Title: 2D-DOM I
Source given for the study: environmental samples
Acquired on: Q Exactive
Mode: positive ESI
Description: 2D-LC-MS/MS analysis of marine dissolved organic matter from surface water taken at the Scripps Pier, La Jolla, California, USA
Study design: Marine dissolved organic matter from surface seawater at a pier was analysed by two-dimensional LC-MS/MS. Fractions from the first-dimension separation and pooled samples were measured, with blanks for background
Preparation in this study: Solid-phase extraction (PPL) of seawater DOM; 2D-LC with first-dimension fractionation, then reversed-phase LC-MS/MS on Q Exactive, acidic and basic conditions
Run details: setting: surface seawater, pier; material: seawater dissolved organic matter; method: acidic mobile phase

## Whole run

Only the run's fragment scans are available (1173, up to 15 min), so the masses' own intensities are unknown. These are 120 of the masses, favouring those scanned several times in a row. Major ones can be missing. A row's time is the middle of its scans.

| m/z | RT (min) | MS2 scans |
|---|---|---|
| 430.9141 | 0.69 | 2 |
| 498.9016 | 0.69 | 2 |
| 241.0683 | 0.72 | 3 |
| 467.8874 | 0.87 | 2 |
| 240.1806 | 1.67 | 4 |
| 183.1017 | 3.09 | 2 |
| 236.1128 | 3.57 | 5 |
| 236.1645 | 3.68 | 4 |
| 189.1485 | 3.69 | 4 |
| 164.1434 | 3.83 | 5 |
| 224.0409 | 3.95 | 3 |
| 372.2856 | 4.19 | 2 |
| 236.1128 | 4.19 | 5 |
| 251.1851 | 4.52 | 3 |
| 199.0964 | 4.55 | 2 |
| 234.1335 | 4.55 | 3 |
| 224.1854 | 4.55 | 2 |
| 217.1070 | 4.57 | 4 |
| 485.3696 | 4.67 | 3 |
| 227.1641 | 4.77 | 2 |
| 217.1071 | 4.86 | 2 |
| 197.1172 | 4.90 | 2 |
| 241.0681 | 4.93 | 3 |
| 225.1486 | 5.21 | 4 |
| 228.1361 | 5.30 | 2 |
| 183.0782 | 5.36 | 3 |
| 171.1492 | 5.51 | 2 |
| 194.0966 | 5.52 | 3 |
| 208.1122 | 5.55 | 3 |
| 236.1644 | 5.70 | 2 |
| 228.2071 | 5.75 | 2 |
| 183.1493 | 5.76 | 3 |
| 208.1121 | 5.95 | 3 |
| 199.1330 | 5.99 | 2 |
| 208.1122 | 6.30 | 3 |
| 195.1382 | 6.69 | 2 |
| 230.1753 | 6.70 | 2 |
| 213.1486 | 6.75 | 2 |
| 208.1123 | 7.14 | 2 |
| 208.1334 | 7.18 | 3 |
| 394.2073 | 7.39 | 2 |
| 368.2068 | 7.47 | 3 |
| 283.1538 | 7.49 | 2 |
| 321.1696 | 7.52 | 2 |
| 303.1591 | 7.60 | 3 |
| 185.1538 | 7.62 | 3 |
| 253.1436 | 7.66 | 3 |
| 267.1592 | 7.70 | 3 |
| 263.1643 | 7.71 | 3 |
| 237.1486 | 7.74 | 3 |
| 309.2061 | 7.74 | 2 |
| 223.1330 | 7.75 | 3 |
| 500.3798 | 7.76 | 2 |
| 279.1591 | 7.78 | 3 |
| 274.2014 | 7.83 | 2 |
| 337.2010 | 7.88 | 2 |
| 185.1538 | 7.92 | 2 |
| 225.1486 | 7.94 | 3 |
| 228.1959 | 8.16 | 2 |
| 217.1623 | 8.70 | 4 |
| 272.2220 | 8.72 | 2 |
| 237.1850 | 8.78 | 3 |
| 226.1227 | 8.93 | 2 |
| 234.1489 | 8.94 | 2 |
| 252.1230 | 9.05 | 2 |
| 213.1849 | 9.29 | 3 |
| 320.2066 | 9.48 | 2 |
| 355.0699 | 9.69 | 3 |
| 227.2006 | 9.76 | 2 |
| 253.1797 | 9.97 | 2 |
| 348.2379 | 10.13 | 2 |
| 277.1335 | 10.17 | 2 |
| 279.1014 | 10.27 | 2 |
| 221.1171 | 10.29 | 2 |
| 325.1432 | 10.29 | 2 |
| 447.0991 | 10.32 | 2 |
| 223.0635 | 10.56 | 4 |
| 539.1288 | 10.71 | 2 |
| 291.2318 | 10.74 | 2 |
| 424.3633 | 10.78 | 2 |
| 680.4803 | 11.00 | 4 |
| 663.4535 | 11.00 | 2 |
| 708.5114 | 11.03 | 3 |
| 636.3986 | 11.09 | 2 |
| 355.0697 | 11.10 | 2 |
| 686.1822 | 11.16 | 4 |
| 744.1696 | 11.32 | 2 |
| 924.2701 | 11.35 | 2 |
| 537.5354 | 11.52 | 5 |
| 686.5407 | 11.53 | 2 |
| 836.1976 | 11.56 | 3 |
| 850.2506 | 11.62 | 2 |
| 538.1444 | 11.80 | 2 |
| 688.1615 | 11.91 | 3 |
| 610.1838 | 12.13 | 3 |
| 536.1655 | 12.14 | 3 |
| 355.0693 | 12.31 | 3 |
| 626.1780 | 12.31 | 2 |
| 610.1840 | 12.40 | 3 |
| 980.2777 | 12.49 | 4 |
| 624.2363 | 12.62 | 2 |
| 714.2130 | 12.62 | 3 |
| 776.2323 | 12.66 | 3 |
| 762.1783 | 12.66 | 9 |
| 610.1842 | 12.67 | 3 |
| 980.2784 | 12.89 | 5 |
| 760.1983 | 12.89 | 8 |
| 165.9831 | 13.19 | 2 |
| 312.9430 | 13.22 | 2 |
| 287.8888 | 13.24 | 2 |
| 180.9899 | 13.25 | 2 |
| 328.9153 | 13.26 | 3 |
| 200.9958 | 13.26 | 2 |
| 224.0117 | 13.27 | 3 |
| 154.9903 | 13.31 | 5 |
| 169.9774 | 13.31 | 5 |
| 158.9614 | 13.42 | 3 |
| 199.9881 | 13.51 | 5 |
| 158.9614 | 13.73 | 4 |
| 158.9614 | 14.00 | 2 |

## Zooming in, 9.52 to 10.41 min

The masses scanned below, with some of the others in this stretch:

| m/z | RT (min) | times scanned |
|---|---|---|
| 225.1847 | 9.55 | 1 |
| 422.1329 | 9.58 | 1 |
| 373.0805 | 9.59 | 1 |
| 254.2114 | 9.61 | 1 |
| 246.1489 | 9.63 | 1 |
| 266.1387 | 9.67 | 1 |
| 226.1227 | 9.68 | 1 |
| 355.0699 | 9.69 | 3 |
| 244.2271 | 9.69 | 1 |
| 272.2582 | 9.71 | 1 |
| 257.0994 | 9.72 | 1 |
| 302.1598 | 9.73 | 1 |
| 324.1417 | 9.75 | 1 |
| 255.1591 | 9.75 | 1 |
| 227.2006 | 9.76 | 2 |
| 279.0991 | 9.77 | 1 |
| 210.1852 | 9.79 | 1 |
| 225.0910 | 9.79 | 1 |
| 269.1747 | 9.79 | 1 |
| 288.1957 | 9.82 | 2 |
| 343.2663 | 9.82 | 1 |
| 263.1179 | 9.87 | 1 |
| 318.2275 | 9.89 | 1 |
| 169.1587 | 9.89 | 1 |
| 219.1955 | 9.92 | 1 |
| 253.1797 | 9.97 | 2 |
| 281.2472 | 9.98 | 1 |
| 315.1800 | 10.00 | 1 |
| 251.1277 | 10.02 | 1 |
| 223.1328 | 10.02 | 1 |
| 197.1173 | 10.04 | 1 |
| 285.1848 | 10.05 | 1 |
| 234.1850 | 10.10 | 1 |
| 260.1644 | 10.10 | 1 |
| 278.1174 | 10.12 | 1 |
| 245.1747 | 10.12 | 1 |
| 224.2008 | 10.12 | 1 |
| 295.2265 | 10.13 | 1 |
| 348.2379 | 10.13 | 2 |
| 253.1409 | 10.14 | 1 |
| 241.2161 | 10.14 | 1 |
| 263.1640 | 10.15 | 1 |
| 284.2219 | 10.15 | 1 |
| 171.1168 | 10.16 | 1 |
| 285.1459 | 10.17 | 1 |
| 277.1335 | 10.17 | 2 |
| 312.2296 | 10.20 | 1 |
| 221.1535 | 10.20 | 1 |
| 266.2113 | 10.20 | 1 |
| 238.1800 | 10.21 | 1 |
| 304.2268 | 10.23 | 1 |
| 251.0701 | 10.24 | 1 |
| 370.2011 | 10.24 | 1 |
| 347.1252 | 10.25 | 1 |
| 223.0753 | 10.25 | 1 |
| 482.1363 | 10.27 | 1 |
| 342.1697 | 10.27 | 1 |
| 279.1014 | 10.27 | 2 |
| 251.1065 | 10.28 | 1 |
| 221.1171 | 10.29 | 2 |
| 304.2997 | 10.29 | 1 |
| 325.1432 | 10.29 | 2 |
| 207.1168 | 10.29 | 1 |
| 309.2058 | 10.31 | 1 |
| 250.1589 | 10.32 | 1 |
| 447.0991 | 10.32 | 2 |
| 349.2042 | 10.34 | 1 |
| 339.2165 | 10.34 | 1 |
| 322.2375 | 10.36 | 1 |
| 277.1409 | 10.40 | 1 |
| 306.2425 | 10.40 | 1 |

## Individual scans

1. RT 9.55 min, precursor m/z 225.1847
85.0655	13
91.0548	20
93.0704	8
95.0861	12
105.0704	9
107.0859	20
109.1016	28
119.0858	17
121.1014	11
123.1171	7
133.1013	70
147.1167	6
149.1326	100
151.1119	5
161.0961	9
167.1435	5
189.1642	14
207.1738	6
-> Ion C14H25O2+, likely [M+H]+ of C14H24O2; structure open.
Annotated peaks:
- 207.1738: C14H23O+ loss of H2O
- 189.1642: C14H21+ loss of 2 H2O
- 167.1435: C11H19O+ loss of C3H6O
- 151.1119: C10H15O+ loss of C4H10O
- 149.1326: C11H17+ loss of C3H8O2
- 147.1167: C11H15+
- 123.1171: C9H15+ loss of C5H10O2
- 121.1014: C9H13+ loss of C5H12O2
- 119.0858: C9H11+
- 109.1016: C8H13+ loss of C6H12O2
- 107.0859: C8H11+ loss of C6H14O2
- 105.0704: C8H9+
- 95.0861: C7H11+ loss of C7H14O2
- 93.0704: C7H9+ loss of C7H16O2
- 91.0548: C7H7+
- 85.0655: C5H9O+ loss of C9H16O

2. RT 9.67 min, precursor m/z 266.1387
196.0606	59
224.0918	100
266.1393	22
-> Ion formula C14H20NO4+; adduct and structure open.
Annotated peaks:
- 266.1393: C14H20NO4+ precursor
- 224.0918: C11H14NO4+ loss of C3H6
- 196.0606: C9H10NO4+ loss of C5H10

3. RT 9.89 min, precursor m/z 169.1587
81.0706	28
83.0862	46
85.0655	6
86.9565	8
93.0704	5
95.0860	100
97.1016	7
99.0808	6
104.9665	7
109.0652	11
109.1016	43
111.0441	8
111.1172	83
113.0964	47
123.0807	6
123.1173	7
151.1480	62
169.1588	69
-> Ion formula C11H21O+; adduct and structure open.
Annotated peaks:
- 169.1588: C11H21O+ precursor
- 151.1480: C11H19+ loss of H2O
- 123.1173: C9H15+ loss of C2H6O
- 113.0964: C7H13O+ loss of C4H8
- 111.1172: C8H15+ loss of C3H6O
- 109.1016: C8H13+ loss of C3H8O
- 99.0808: C6H11O+ loss of C5H10
- 97.1016: C7H13+ loss of C4H8O
- 95.0860: C7H11+ loss of C4H10O
- 85.0655: C5H9O+ loss of C6H12
- 83.0862: C6H11+ loss of C5H10O
- 81.0706: C6H9+ loss of C5H12O

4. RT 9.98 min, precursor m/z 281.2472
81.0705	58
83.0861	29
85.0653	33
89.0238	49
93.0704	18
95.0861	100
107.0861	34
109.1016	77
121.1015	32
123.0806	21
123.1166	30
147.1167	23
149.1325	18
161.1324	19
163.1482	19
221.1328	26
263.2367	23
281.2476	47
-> Ion formula C18H33O2+; adduct and structure open. Likely class: Fatty Acyls.
Annotated peaks:
- 281.2476: C18H33O2+ precursor
- 263.2367: C18H31O+ loss of H2O
- 163.1482: C12H19+ loss of C6H14O2
- 149.1325: C11H17+ loss of C7H16O2
- 147.1167: C11H15+
- 123.1166: C9H15+ loss of C9H18O2
- 123.0806: C8H11O+ loss of C10H22O
- 121.1015: C9H13+ loss of C9H20O2
- 109.1016: C8H13+ loss of C10H20O2
- 107.0861: C8H11+ loss of C10H22O2
- 95.0861: C7H11+ loss of C11H22O2
- 93.0704: C7H9+ loss of C11H24O2
- 85.0653: C5H9O+ loss of C13H24O
- 83.0861: C6H11+ loss of C12H22O2
- 81.0705: C6H9+

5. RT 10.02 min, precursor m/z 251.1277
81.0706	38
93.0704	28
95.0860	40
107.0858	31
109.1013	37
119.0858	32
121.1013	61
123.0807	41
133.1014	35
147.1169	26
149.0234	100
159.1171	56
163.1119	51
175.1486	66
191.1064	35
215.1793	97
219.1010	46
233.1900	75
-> Ion C14H19O4+, likely [M+H]+ of C14H18O4; structure open.
Annotated peaks:
- 191.1064: C12H15O2+ loss of C2H4O2
- 163.1119: C11H15O+ loss of C3H4O3
- 159.1171: C12H15+ loss of C2H4O4
- 149.0234: C8H5O3+ loss of C6H14O
- 147.1169: C11H15+ loss of C3H4O4
- 133.1014: C10H13+ loss of C4H6O4
- 123.0807: C8H11O+ loss of C6H8O3
- 121.1013: C9H13+ loss of C5H6O4
- 119.0858: C9H11+ loss of C5H8O4
- 109.1013: C8H13+ loss of C6H6O4
- 107.0858: C8H11+ loss of C6H8O4
- 95.0860: C7H11+ loss of C7H8O4
- 93.0704: C7H9+ loss of C7H10O4
- 81.0706: C6H9+ loss of C8H10O4

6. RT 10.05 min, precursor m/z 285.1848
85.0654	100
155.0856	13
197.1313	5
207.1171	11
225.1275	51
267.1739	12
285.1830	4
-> Ion formula C19H25O2+; adduct and structure open.
Annotated peaks:
- 285.1830: C19H25O2+ precursor
- 225.1275: C16H17O+ loss of C3H8O
- 207.1171: C16H15+
- 155.0856: C12H11+ loss of C7H14O2
- 85.0654: C5H9O+

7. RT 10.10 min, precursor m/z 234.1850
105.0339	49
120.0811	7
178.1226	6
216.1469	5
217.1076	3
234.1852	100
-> Ion C15H24NO+, likely [M+H]+ of C15H23NO; structure open. Likely class: Benzene and substituted derivatives.
Possible structures for C15H23NO [M+H]+ (probability):
- N,N-dibutylbenzamide, CCCCN(CCCC)C(=O)c1ccccc1, p=0.15
- N-octylbenzamide, CCCCCCCCNC(=O)c1ccccc1, p=0.04
- something else, p=0.81
Annotated peaks:
- 234.1852: C15H24NO+ precursor
- 178.1226: C11H16NO+ loss of C4H8
- 120.0811: C8H10N+ loss of C7H14O
- 105.0339: C7H5O+ loss of C8H19N

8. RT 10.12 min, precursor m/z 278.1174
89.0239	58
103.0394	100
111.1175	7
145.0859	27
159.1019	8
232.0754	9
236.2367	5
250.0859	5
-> Ion formula probably C18H16NO2+. Some main peaks are unassigned, so the spectrum may be mixed.

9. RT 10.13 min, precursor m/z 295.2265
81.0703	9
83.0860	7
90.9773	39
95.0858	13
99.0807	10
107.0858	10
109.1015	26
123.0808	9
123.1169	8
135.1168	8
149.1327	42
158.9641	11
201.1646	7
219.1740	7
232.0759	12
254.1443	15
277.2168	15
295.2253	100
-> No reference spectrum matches. No confident formula. Precursor loses H2O to 277.2168. Small ions: 149.1327 C11H17+, 135.1168 C10H15+, 123.1169 C9H15+, 123.0808 C8H11O+, 109.1015 C8H13+, 107.0858 C8H11+, 99.0807 C6H11O+, 95.0858 C7H11+, 83.0860 C6H11+, 81.0703 C6H9+.

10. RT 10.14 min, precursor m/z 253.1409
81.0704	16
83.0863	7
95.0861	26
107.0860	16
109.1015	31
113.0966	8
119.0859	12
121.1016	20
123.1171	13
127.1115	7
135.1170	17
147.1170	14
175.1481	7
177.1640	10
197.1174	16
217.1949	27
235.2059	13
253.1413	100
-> Ion C12H22NaO4+, likely [M+Na]+ of C12H22O4; structure open. Another ion of the same compound would help confirm this.
Annotated peaks:
- 253.1413: C12H22NaO4+ precursor
- 197.1174: C11H17O3+
- 147.1170: C11H15+
- 135.1170: C10H15+
- 127.1115: C8H15O+ loss of C4H7NaO3
- 123.1171: C9H15+ loss of C3H7NaO4
- 121.1016: C9H13+
- 119.0859: C9H11+
- 113.0966: C7H13O+ loss of C5H9NaO3
- 109.1015: C8H13+ loss of C4H9NaO4
- 107.0860: C8H11+
- 95.0861: C7H11+ loss of C5H11NaO4
- 83.0863: C6H11+ loss of C6H11NaO4
- 81.0704: C6H9+ loss of C6H13NaO4

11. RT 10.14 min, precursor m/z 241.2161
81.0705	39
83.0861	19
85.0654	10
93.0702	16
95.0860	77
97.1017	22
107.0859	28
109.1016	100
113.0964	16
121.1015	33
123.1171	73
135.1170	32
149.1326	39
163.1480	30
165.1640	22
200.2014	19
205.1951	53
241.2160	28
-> Ion C15H29O2+, likely [M+H]+ of C15H28O2; structure open.
Annotated peaks:
- 241.2160: C15H29O2+ precursor
- 205.1951: C15H25+ loss of 2 H2O
- 165.1640: C12H21+ loss of C3H8O2
- 163.1480: C12H19+
- 123.1171: C9H15+ loss of C6H14O2
- 121.1015: C9H13+
- 113.0964: C7H13O+ loss of C8H16O
- 109.1016: C8H13+ loss of C7H16O2
- 107.0859: C8H11+
- 97.1017: C7H13+ loss of C8H16O2
- 95.0860: C7H11+ loss of C8H18O2
- 93.0702: C7H9+
- 85.0654: C5H9O+ loss of C10H20O
- 83.0861: C6H11+ loss of C9H18O2
- 81.0705: C6H9+ loss of C9H20O2

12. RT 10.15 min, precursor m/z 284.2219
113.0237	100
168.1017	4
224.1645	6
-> Ion formula probably C16H30NO3+.
Annotated peaks:
- 224.1645: C13H22NO2+ loss of C3H8O
- 168.1017: C9H14NO2+ loss of C7H16O
- 113.0237: C5H5O3+ loss of C11H25N

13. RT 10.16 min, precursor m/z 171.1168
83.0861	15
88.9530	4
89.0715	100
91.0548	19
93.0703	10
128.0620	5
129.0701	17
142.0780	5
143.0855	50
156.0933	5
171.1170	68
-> Ion formula probably C13H15+.
Annotated peaks:
- 171.1170: C13H15+ precursor
- 143.0855: C11H11+ loss of C2H4
- 129.0701: C10H9+ loss of C3H6
- 93.0703: C7H9+ loss of C6H6
- 91.0548: C7H7+ loss of C6H8
- 83.0861: C6H11+ loss of C7H4

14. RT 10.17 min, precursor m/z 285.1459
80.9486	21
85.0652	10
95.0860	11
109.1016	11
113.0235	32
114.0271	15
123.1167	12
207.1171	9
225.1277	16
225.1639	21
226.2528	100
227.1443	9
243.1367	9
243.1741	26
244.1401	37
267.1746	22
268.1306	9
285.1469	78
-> Ion formula C16H22NaO3+; adduct and structure open. Another ion of the same compound would help confirm this.

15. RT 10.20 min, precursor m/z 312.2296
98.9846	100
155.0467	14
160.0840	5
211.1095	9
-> Ion C14H35NO4P+, likely [M+NH4]+ of C14H31O4P; structure open. Likely class: Organic phosphoric acids and derivatives.
Possible structures for C14H31O4P [M+NH4]+ (probability):
- dibutyl hexyl phosphate, CCCCCCOP(=O)(OCCCC)OCCCC, p=0.11
- butyl ethyl octyl phosphate, CCCCCCCCOP(=O)(OCC)OCCCC, p=0.04
- something else, p=0.85
Annotated peaks:
- 211.1095: C8H20O4P+ loss of C6H15N
- 155.0467: C4H12O4P+ loss of C10H23N
- 98.9846: H4O4P+

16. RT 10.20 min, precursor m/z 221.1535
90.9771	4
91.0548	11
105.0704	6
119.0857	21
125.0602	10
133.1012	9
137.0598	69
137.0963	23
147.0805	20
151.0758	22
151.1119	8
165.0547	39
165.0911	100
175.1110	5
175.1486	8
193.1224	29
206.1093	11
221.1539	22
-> [M+H]+ of C14H20O2; best candidate, uncertain: 2,6-Di-tert-butyl-1,4-benzoquinone, CC(C)(C)C1=CC(=O)C=C(C(C)(C)C)C1=O.
Possible structures for C14H20O2 [M+H]+ (probability):
- 2,6-Di-tert-butyl-1,4-benzoquinone, CC(C)(C)C1=CC(=O)C=C(C(C)(C)C)C1=O, p=0.61
- CC(C)(C)C1=CC(=O)C(C(C)(C)C)=CC1=O, p=0.07
- 2,2,5,7,8-Pentamethyl-6-chromanol, Cc1c(C)c2c(c(C)c1O)CCC(C)(C)O2, p=0.06
- 2,6-di(butan-2-yl)cyclohexa-2,5-diene-1,4-dione, CCC(C)C1=CC(=O)C=C(C(C)CC)C1=O, p=0.04
- something else, p=0.22
Annotated peaks:
- 221.1539: C14H21O2+ precursor
- 193.1224: C12H17O2+ loss of C2H4
- 175.1486: C13H19+ loss of CH2O2
- 165.0911: C10H13O2+ loss of C4H8
- 151.1119: C10H15O+ loss of C4H6O
- 151.0758: C9H11O2+ loss of C5H10
- 147.0805: C10H11O+ loss of C4H10O
- 137.0963: C9H13O+ loss of C5H8O
- 137.0598: C8H9O2+ loss of C6H12
- 133.1012: C10H13+ loss of C4H8O2
- 125.0602: C7H9O2+ loss of C7H12
- 119.0857: C9H11+ loss of C5H10O2
- 105.0704: C8H9+ loss of C6H12O2
- 91.0548: C7H7+ loss of C7H14O2

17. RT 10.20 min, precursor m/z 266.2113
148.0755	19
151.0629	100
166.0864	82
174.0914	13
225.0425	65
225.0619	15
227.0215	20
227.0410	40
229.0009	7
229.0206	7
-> Ion formula probably C16H28NO2+. Another ion of the same compound would help confirm this.

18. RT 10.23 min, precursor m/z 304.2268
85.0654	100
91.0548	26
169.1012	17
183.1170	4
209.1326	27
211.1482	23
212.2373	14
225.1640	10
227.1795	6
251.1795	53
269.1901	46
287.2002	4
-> Ion formula C19H30NO2+; adduct and structure open.
Annotated peaks:
- 287.2002: C19H27O2+ loss of NH3
- 269.1901: C19H25O+ loss of H2O + NH3
- 251.1795: C19H23+ loss of 2 H2O + NH3
- 227.1795: C17H23+ loss of C2H7NO2
- 225.1640: C17H21+
- 211.1482: C16H19+
- 209.1326: C16H17+
- 91.0548: C7H7+
- 85.0654: C5H9O+

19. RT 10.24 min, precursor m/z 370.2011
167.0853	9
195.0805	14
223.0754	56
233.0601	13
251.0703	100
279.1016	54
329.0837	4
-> Ion formula probably C22H28NO4+. Some main peaks are unassigned, so the spectrum may be mixed.

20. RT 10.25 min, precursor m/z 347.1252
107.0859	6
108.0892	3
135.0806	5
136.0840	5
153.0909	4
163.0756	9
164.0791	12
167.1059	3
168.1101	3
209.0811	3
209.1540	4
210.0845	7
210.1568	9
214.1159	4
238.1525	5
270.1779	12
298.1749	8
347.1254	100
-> Ion formula C20H20NaO4+; adduct and structure open. Another ion of the same compound would help confirm this.

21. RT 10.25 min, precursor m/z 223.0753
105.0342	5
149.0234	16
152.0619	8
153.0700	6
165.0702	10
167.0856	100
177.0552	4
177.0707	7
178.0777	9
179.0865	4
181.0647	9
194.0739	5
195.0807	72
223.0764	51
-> Ion formula C15H11O2+; adduct and structure open.
Annotated peaks:
- 223.0764: C15H11O2+ precursor
- 195.0807: C14H11O+ loss of CO
- 181.0647: C13H9O+ loss of C2H2O
- 179.0865: C14H11+ loss of CO2
- 177.0707: C14H9+ loss of CH2O2
- 167.0856: C13H11+ loss of C2O2
- 165.0702: C13H9+ loss of C2H2O2
- 153.0700: C12H9+ loss of C3H2O2
- 105.0342: C7H5O+ loss of C8H6O

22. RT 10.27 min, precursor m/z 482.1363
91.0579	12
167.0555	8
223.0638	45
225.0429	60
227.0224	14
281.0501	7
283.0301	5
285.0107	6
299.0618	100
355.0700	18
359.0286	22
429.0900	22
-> Reads as siloxane background ion.

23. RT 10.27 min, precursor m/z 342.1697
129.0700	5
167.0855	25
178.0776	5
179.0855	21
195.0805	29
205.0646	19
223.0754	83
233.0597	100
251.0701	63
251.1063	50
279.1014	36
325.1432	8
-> Ion C20H24NO4+, likely [M+NH4]+ of C20H20O4; structure open.
Possible structures for C20H20O4 [M+NH4]+ (probability):
- diethyl (E)-2,3-diphenylbut-2-enedioate, CCOC(=O)C(=C(C(=O)OCC)c1ccccc1)c1ccccc1, p=0.50
- diethyl 9,10-dihydrophenanthrene-4,5-dicarboxylate, CCOC(=O)c1cccc2c1-c1c(cccc1C(=O)OCC)CC2, p=0.03
- something else, p=0.47
Annotated peaks:
- 325.1432: C20H21O4+ loss of NH3
- 279.1014: C18H15O3+
- 251.1063: C17H15O2+ loss of C3H9NO2
- 223.0754: C15H11O2+ loss of C5H13NO2
- 195.0805: C14H11O+ loss of C6H13NO3
- 179.0855: C14H11+ loss of C6H13NO4
- 167.0855: C13H11+ loss of C7H13NO4
- 129.0700: C10H9+

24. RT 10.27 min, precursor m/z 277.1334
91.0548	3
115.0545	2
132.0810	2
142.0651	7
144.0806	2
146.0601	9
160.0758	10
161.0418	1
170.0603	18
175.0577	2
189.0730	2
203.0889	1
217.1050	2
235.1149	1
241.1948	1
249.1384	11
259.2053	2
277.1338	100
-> Ion formula C18H17N2O+; adduct and structure open.
Annotated peaks:
- 277.1338: C18H17N2O+ precursor
- 249.1384: C17H17N2+ loss of CO
- 170.0603: C11H8NO+ loss of C7H9N
- 160.0758: C10H10NO+ loss of C8H7N
- 146.0601: C9H8NO+ loss of C9H9N
- 144.0806: C10H10N+ loss of C8H7NO
- 142.0651: C10H8N+ loss of C8H9NO
- 132.0810: C9H10N+ loss of C9H7NO
- 115.0545: C9H7+ loss of C9H10N2O
- 91.0548: C7H7+ loss of C11H10N2O

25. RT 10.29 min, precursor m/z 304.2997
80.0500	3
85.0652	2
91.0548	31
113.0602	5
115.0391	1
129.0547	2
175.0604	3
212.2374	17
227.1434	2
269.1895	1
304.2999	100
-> Ion formula C21H38N+; adduct and structure open. Likely class: Benzene and substituted derivatives. A better scan would help confirm this.
Annotated peaks:
- 304.2999: C21H38N+ precursor
- 212.2374: C14H30N+ loss of C7H8
- 91.0548: C7H7+
- 80.0500: C5H6N+

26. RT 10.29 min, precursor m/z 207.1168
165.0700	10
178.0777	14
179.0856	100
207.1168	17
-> Ion formula C16H15+; adduct and structure open.
Annotated peaks:
- 207.1168: C16H15+ precursor
- 179.0856: C14H11+ loss of C2H4
- 178.0777: C14H10+•
- 165.0700: C13H9+ loss of C3H6

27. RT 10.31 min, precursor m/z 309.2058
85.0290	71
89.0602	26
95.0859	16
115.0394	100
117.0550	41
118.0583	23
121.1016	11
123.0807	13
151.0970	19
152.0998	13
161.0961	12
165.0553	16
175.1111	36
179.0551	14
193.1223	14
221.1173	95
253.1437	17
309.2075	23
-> Ion C18H29O4+, likely [M+H]+ of C18H28O4; structure open.
Annotated peaks:
- 309.2075: C18H29O4+ precursor
- 253.1437: C14H21O4+ loss of C4H8
- 221.1173: C13H17O3+ loss of C5H12O
- 193.1223: C12H17O2+ loss of C6H12O2
- 165.0553: C9H9O3+ loss of C9H20O
- 161.0961: C11H13O+ loss of C7H16O3
- 151.0970: C6H15O4+ loss of C12H14
- 123.0807: C8H11O+ loss of C10H18O3
- 121.1016: C9H13+ loss of C9H16O4
- 117.0550: C5H9O3+ loss of C13H20O
- 115.0394: C5H7O3+ loss of C13H22O
- 95.0859: C7H11+
- 85.0290: C4H5O2+

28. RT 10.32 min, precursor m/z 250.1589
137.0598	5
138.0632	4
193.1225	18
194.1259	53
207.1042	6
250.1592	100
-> Ion formula probably C18H20N+. A better scan would help confirm this.

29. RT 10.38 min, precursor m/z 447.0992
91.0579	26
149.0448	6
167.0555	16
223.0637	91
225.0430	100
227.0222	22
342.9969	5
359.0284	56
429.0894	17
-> Reads as siloxane background ion.

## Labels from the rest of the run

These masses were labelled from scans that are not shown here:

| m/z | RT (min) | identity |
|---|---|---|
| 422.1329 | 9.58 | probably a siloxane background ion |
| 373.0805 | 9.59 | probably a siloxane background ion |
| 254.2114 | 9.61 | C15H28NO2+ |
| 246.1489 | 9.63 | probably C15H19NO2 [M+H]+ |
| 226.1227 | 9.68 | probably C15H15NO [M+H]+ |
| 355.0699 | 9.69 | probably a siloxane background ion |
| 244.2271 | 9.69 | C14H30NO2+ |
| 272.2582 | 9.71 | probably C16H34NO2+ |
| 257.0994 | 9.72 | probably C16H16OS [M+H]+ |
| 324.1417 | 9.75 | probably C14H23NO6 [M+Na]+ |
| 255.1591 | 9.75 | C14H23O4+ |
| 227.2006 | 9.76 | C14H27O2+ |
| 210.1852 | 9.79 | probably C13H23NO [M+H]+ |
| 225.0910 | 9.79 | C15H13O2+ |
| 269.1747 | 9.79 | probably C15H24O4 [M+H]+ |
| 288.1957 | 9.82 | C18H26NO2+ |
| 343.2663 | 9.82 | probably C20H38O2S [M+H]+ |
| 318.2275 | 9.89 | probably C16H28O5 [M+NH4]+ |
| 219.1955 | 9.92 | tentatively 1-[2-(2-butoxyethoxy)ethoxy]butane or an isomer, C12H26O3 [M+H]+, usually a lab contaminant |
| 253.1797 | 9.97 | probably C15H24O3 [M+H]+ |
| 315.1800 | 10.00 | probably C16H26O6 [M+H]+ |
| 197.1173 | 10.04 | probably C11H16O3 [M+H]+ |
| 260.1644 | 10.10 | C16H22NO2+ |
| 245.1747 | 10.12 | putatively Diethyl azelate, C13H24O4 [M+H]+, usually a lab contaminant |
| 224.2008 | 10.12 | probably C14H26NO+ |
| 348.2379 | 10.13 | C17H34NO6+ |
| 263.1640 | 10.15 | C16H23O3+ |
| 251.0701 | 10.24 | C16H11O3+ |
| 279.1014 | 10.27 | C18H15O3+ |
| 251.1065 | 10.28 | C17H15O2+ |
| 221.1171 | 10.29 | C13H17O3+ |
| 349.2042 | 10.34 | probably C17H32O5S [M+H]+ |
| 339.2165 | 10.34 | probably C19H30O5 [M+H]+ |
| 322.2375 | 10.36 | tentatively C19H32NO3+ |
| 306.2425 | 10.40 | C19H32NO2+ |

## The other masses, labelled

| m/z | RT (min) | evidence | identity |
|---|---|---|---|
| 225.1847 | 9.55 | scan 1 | probably C14H24O2 [M+H]+ |
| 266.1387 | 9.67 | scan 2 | C14H20NO4+ |
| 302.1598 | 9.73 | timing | probably [M+H]+ of the molecule that gives 324.1417 (C14H23NO6) |
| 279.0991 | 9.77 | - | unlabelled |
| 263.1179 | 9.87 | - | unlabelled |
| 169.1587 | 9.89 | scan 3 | C11H21O+ |
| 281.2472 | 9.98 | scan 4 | C18H33O2+ |
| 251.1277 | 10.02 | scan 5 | probably C14H18O4 [M+H]+ |
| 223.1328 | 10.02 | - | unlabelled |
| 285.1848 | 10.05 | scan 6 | C19H25O2+ |
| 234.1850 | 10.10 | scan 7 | probably C15H23NO [M+H]+ |
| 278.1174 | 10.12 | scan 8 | tentatively C18H16NO2+ (the spectrum may be mixed) |
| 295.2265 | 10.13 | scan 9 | unlabelled |
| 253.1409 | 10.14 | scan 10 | probably C12H22O4 [M+Na]+ |
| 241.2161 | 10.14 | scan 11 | probably C15H28O2 [M+H]+ |
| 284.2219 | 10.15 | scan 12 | tentatively C16H30NO3+ |
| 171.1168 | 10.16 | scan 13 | tentatively C13H15+ |
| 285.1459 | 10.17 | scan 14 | probably C16H22NaO3+ |
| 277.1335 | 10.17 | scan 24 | C18H17N2O+ |
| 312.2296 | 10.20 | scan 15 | probably C14H31O4P [M+NH4]+ |
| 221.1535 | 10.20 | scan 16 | tentatively 2,6-Di-tert-butyl-1,4-benzoquinone, C14H20O2 [M+H]+, usually a lab contaminant |
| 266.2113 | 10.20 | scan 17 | tentatively C16H28NO2+ |
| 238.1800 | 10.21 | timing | probably [M+NH4]+ of the molecule that gives 221.1535 (tentatively 2,6-Di-tert-butyl-1,4-benzoquinone), usually a lab contaminant |
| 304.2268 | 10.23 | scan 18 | C19H30NO2+ |
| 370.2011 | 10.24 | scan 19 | tentatively C22H28NO4+ (the spectrum may be mixed) |
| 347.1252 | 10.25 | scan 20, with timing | probably [M+Na]+ of the molecule that gives 342.1697 (C20H20O4) |
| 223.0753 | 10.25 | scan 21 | C15H11O2+ |
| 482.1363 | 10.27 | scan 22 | probably a siloxane background ion |
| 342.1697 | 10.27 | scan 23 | probably C20H20O4 [M+NH4]+ |
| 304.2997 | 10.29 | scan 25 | probably C21H38N+ |
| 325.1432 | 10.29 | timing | probably [M+H]+ of the molecule that gives 342.1697 (C20H20O4) |
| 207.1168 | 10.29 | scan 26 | C16H15+ |
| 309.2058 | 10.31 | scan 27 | probably C18H28O4 [M+H]+ |
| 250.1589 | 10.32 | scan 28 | tentatively C18H20N+ |
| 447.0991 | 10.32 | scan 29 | probably a siloxane background ion |
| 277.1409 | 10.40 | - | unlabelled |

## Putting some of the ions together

- At 9.75 min, 2 masses probably come from one molecule, C14H23NO6: 324.1417 [M+Na]+ and 302.1598 [M+H]+.
- At 10.20 min, 2 masses probably come from one molecule, tentatively 2,6-Di-tert-butyl-1,4-benzoquinone (C14H20O2), usually a lab contaminant: 221.1535 [M+H]+ and 238.1800 [M+NH4]+.
- At 10.27 min, 3 masses probably come from one molecule, C20H20O4: 342.1697 [M+NH4]+, 325.1432 [M+H]+ and 347.1252 [M+Na]+.